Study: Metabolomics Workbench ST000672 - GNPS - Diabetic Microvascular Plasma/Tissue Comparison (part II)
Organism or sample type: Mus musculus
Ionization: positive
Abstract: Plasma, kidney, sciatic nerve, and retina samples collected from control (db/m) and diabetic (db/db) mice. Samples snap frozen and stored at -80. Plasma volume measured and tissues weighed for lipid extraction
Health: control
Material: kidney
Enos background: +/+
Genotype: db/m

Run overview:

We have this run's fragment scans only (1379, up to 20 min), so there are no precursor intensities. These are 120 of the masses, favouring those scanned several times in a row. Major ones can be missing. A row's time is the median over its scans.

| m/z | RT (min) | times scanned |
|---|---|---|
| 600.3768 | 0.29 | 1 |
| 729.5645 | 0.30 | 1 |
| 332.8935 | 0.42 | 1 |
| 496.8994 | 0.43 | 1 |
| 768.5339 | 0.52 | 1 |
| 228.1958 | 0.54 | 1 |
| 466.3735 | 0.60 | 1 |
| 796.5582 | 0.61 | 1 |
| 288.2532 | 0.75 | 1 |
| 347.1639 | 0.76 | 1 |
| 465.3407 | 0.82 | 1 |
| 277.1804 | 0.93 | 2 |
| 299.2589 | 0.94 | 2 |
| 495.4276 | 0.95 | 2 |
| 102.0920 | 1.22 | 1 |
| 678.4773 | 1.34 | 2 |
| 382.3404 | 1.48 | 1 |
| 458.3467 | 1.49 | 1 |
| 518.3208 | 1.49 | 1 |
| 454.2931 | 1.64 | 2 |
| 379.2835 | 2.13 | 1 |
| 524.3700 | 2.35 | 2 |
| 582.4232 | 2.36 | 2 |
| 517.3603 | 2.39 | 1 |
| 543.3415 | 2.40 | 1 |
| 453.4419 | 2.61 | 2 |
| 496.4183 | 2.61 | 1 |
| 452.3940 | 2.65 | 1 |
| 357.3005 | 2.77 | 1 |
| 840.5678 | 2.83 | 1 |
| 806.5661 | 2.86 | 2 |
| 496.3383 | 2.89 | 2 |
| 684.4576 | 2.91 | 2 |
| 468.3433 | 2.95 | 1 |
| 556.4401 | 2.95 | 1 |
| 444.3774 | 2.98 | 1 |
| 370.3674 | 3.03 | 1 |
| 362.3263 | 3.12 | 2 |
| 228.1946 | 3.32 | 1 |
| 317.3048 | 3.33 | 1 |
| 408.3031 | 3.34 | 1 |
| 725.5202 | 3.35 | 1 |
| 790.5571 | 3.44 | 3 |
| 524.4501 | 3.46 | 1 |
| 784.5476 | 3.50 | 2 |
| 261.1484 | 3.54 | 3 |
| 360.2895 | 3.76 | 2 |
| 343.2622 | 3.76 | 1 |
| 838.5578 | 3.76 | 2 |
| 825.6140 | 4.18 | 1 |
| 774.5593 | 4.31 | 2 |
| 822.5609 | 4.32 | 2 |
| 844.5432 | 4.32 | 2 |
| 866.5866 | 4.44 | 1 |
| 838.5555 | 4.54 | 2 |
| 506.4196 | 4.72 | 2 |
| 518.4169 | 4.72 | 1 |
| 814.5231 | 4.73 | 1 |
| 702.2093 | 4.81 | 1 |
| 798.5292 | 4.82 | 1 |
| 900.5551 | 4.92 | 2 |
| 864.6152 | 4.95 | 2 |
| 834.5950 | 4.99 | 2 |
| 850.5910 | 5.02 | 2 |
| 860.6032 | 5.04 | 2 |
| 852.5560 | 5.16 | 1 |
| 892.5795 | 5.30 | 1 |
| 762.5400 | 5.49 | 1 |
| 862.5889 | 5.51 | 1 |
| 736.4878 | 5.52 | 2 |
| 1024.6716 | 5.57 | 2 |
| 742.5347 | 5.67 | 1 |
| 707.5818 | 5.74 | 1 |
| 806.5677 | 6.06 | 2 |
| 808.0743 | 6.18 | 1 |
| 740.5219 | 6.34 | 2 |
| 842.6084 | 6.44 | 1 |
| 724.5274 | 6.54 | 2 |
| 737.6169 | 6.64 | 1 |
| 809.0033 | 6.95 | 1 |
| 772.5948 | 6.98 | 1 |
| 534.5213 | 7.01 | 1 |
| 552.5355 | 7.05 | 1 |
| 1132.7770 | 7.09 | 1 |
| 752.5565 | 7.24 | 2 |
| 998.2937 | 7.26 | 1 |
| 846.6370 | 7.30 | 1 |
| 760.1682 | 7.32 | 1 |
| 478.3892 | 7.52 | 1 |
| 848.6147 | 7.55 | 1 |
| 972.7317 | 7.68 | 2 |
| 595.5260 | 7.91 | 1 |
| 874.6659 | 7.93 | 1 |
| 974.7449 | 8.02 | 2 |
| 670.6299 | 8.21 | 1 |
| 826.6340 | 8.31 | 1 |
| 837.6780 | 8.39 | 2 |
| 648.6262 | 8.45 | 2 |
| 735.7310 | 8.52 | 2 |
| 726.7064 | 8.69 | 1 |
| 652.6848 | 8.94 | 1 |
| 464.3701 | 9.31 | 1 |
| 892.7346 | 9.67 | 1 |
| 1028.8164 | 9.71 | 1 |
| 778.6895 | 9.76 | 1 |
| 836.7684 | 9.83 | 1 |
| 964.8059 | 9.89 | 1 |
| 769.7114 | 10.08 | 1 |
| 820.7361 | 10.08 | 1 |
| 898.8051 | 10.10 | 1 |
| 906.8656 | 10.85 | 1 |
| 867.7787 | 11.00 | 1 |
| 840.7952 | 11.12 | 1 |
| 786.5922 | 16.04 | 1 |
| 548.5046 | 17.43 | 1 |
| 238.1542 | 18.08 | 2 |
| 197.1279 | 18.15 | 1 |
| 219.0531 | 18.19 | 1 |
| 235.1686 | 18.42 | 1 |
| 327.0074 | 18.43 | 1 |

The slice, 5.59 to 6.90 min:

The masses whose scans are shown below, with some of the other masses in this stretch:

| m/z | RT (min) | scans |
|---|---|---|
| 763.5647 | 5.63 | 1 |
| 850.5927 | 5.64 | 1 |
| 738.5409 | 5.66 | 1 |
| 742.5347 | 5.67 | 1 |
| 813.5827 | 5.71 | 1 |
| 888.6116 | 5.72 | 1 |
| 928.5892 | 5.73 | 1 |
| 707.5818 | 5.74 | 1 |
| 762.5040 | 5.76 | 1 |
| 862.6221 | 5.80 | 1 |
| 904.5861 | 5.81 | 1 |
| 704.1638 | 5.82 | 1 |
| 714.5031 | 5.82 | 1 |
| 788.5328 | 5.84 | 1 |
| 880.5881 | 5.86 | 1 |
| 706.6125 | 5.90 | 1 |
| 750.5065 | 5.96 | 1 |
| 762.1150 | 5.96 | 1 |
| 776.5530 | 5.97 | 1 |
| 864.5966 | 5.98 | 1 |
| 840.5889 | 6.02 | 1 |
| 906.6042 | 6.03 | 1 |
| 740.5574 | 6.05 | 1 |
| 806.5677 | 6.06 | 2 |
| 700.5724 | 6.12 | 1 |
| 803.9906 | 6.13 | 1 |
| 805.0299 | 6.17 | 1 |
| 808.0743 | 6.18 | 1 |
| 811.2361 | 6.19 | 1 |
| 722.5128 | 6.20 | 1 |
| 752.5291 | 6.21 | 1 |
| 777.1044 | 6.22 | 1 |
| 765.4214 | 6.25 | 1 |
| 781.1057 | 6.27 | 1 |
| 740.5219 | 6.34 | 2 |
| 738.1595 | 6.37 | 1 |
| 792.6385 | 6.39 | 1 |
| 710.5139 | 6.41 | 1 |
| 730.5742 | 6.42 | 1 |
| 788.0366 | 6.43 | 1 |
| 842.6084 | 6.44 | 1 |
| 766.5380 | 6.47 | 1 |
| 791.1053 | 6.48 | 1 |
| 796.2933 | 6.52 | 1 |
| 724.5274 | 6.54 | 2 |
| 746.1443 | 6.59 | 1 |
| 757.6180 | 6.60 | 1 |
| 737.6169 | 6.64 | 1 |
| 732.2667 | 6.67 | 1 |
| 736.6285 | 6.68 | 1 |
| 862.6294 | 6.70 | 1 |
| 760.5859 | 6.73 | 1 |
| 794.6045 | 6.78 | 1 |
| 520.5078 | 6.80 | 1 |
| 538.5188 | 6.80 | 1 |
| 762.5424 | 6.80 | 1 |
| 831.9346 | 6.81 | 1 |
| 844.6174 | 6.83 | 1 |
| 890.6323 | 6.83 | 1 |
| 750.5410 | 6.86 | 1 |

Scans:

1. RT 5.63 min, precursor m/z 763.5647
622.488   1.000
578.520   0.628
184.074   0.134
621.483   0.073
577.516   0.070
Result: Ion formula probably C40H80N2O9P+.

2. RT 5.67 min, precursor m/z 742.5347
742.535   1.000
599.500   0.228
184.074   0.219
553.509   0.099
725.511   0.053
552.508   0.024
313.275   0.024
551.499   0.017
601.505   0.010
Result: Ion formula C41H77NO8P+; adduct and structure open.
Peak formulas, by exact mass: 313.275 C19H37O3+ | 725.511 C41H74O8P+ (NH3 lost) | 742.535 C41H77NO8P+ (precursor)

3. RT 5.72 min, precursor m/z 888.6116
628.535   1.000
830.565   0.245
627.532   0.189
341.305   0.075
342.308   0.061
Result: Ion formula probably C51H87NO9P+. Another ion of the same compound would help confirm this.
Peak formulas, by exact mass: 341.305 C21H41O3+ | 830.565 C48H81NO8P+ (C3H6O lost)

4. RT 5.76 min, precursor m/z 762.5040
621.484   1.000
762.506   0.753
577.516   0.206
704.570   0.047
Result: Lipid: PE 38:7 (C43H72NO8P, [M+H]+).

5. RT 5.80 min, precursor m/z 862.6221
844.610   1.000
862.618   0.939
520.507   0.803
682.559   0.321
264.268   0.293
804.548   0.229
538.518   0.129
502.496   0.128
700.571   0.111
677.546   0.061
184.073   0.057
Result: C46H88NO13+ fits the precursor's mass; [M+H]+ of C46H87NO13. Structure not assigned.
Peak formulas, by exact mass: 264.268 C18H34N+ | 502.496 C34H64NO+ | 520.507 C34H66NO2+ | 538.518 C34H68NO3+ | 682.559 C40H76NO7+ (C6H12O6 lost) | 700.571 C40H78NO8+ (C6H10O5 lost) | 804.548 C42H78NO13+ (C4H10 lost) | 844.610 C46H86NO12+ (H2O lost) | 862.618 C46H88NO13+ (precursor)

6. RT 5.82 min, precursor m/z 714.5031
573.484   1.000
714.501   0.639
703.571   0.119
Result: phosphatidylethanolamine; PE 34:3; C39H72NO8P; [M+H]+.
Peak formulas, by exact mass: 573.484 C37H65O4+ (C2H8NO4P lost) | 714.501 C39H73NO8P+ (precursor)

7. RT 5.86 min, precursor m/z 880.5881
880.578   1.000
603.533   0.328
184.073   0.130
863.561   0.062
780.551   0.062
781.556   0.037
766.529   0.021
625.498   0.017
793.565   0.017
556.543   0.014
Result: phosphatidylinositol; PI 36:2; C45H83O13P; [M+NH4]+.
Peak formulas, by exact mass: 603.533 C39H71O4+ | 625.498 C37H70O5P+ | 863.561 C45H84O13P+ (NH3 lost)

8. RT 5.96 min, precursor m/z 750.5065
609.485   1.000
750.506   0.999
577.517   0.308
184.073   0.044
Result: Lipid: PE 37:6 (C42H72NO8P, [M+H]+).
Peak formulas, by exact mass: 577.517 C37H69O4+ (C5H4NO4P lost) | 750.506 C42H73NO8P+ (precursor)

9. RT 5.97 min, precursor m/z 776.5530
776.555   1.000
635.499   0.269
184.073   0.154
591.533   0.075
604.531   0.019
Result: Ion formula probably C45H79NO7P+.
Peak formulas, by exact mass: 591.533 C38H71O4+ (C7H8NO3P lost) | 604.531 C38H70NO4+ (C7H9O3P lost) | 776.555 C45H79NO7P+ (precursor)

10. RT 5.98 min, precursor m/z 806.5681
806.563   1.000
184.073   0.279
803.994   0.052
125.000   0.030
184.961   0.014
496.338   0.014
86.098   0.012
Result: Fragments are those of a phosphatidylcholine. Mass fits PC 38:6, C46H80NO8P, as [M+H]+.
Peak formulas, by exact mass: 125.000 C2H6O4P+ | 496.338 C24H51NO7P+ | 806.563 C46H81NO8P+ (precursor)

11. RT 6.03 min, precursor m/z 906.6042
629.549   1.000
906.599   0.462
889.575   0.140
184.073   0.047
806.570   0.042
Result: Ion C47H89NO13P+, likely [M+NH4]+ of C47H85O13P; structure open.
Peak formulas, by exact mass: 629.549 C41H73O4+ | 889.575 C47H86O13P+ (NH3 lost) | 906.599 C47H89NO13P+ (precursor)

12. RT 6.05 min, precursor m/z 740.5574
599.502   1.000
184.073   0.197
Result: Ion formula C42H79NO7P+; adduct and structure open.
Peak formulas, by exact mass: 599.502 C39H67O4+

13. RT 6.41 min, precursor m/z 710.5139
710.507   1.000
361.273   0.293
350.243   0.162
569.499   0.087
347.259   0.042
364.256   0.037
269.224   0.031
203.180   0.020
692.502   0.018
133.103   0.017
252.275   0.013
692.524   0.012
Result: Ion formula probably C40H73NO7P+.
Peak formulas, by exact mass: 203.180 C15H23+ | 347.259 C22H35O3+ | 350.243 C17H37NO4P+ | 361.273 C23H37O3+ | 692.502 C40H71NO6P+ (H2O lost) | 710.507 C40H73NO7P+ (precursor)

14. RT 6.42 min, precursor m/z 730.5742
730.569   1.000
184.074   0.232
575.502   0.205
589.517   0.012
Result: Ion formula probably C41H81NO7P+. Likely class: Glycerophospholipids.
Peak formulas, by exact mass: 575.502 C37H67O4+ | 589.517 C38H69O4+ | 730.569 C41H81NO7P+ (precursor)

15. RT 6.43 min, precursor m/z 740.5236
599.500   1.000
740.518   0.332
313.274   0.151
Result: [M+H]+ of PE 36:4, C41H74NO8P (rule-based lipid annotation).
Peak formulas, by exact mass: 313.274 C19H37O3+ | 740.518 C41H75NO8P+ (precursor)

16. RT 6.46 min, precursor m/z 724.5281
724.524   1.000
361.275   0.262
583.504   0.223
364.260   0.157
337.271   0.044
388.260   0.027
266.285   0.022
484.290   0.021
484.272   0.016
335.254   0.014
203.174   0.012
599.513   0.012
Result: A weak lead: PE O-36:5, C41H74NO7P, [M+H]+.
Peak formulas, by exact mass: 266.285 C18H36N+ | 361.275 C23H37O3+ | 364.260 C18H39NO4P+ | 388.260 C20H39NO4P+ | 724.524 C41H75NO7P+ (precursor)

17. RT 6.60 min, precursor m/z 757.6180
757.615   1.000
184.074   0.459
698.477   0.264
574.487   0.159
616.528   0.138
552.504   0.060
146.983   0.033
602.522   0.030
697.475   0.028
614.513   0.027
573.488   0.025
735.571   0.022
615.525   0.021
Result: A weak lead: SM 38:2;O2, C43H85N2O6P, [M+H]+.

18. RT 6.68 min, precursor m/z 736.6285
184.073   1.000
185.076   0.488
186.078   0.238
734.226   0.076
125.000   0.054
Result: Formula candidates: C40H87N3O6P+ 0.11.

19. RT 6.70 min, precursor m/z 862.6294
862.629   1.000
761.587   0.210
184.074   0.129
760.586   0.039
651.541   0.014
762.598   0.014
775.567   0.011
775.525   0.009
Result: Fragments are those of a phosphatidylcholine. Mass fits PC 42:6, C50H88NO8P, as [M+H]+.
Peak formulas, by exact mass: 651.541 C43H71O4+ | 761.587 C46H82O6P+ (C4H7NO2 lost) | 775.525 C45H76O8P+ (C5H13N lost) | 775.567 C46H80O7P+ (C4H9NO lost) | 862.629 C50H89NO8P+ (precursor)

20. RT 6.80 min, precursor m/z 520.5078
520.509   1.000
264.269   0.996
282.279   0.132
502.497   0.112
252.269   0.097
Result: Ion formula C34H66NO2+; adduct and structure open.
Peak formulas, by exact mass: 252.269 C17H34N+ | 264.269 C18H34N+ | 282.279 C18H36NO+ | 502.497 C34H64NO+ (H2O lost) | 520.509 C34H66NO2+ (precursor)

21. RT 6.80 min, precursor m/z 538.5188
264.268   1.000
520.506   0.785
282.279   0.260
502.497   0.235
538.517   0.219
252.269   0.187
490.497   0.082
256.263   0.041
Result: Lipid: Cer 18:1;O2/16:0 (C34H67NO3, [M+H]+). Double-bond positions are not determined.
Peak formulas, by exact mass: 252.269 C17H34N+ | 256.263 C16H34NO+ | 264.268 C18H34N+ | 282.279 C18H36NO+ | 490.497 C33H64NO+ (CH4O2 lost) | 502.497 C34H64NO+ (2 H2O lost) | 520.506 C34H66NO2+ (H2O lost) | 538.517 C34H68NO3+ (precursor)

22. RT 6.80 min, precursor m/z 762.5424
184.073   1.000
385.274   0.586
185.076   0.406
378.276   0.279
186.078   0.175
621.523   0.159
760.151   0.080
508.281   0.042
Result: Ion formula probably C44H77NO7P+.
Peak formulas, by exact mass: 378.276 C19H41NO4P+ | 508.281 C27H43NO6P+

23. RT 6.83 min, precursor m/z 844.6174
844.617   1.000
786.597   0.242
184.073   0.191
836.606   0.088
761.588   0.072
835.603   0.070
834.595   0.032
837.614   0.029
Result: ether phosphatidylcholine; PC O-42:8; C50H86NO7P; [M+H]+.
Peak formulas, by exact mass: 761.588 C46H82O6P+ (C4H5NO lost) | 786.597 C48H83O6P+• | 844.617 C50H87NO7P+ (precursor)

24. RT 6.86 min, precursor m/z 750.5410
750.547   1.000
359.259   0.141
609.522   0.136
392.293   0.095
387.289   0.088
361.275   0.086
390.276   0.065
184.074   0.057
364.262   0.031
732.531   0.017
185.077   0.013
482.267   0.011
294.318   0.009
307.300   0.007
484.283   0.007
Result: Ion formula C43H77NO7P+; adduct and structure open.
Peak formulas, by exact mass: 294.318 C20H40N+ | 307.300 C21H39O+ | 359.259 C23H35O3+ | 361.275 C23H37O3+ | 387.289 C25H39O3+ | 390.276 C20H41NO4P+ | 482.267 C25H41NO6P+ | 484.283 C25H43NO6P+ | 732.531 C43H75NO6P+ (H2O lost) | 750.547 C43H77NO7P+ (precursor)

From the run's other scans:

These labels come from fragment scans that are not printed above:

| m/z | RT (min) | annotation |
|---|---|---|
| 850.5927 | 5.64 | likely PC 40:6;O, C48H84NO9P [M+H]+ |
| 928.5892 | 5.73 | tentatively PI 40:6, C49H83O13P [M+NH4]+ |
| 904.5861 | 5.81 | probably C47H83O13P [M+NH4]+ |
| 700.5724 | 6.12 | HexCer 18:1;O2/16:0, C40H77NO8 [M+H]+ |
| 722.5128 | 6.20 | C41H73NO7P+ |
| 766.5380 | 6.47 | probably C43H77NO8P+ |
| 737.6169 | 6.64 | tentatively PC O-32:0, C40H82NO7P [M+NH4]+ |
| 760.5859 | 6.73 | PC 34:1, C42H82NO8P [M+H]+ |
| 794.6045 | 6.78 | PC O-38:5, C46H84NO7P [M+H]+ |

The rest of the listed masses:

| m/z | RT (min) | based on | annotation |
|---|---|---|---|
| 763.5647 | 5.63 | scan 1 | tentatively C40H80N2O9P+ |
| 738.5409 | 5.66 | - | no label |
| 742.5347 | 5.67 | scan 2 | C41H77NO8P+ |
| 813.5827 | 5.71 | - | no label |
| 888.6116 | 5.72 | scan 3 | tentatively C51H87NO9P+ |
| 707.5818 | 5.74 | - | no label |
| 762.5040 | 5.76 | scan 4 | PE 38:7, C43H72NO8P [M+H]+ |
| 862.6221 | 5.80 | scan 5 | probably C46H87NO13 [M+H]+ |
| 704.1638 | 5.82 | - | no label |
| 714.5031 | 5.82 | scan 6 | PE 34:3, C39H72NO8P [M+H]+ |
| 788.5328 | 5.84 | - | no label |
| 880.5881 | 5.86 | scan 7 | PI 36:2, C45H83O13P [M+NH4]+ |
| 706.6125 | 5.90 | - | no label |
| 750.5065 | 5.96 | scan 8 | PE 37:6, C42H72NO8P [M+H]+ |
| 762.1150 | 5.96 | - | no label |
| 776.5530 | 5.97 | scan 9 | tentatively C45H79NO7P+ |
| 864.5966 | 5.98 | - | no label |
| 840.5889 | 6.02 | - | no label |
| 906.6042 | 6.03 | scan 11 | probably C47H85O13P [M+NH4]+ |
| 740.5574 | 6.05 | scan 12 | C42H79NO7P+ |
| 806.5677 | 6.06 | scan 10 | PC 38:6, C46H80NO8P [M+H]+ |
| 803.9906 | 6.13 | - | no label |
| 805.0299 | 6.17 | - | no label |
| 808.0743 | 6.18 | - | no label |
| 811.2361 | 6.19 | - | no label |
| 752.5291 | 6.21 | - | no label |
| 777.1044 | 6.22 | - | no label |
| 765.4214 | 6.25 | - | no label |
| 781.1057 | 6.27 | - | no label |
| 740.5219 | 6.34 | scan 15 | PE 36:4, C41H74NO8P [M+H]+ |
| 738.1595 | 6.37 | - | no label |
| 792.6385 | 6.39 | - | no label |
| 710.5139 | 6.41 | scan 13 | tentatively C40H73NO7P+ |
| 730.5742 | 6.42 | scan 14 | tentatively C41H81NO7P+ |
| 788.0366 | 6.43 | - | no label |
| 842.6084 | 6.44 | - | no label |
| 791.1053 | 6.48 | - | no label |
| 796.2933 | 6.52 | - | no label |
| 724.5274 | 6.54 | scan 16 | tentatively PE O-36:5, C41H74NO7P [M+H]+ |
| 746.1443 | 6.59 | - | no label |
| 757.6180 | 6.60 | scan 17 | tentatively SM 38:2;O2, C43H85N2O6P [M+H]+ |
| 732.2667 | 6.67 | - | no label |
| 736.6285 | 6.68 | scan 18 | no label |
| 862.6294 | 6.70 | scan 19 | PC 42:6, C50H88NO8P [M+H]+ |
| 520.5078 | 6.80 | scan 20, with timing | probably [M+H-H2O]+ of the molecule that gives 538.5188 (Cer 18:1;O2/16:0) |
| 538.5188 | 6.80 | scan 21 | Cer 18:1;O2/16:0, C34H67NO3 [M+H]+ |
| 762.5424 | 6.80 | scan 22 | tentatively C44H77NO7P+ |
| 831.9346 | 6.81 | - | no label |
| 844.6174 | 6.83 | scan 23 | PC O-42:8, C50H86NO7P [M+H]+ |
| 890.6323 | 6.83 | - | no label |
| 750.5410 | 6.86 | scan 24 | C43H77NO7P+ |

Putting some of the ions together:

- At 6.80 min, 2 masses probably come from one molecule, Cer 18:1;O2/16:0 (C34H67NO3): 538.5188 [M+H]+ and 520.5078 [M+H-H2O]+.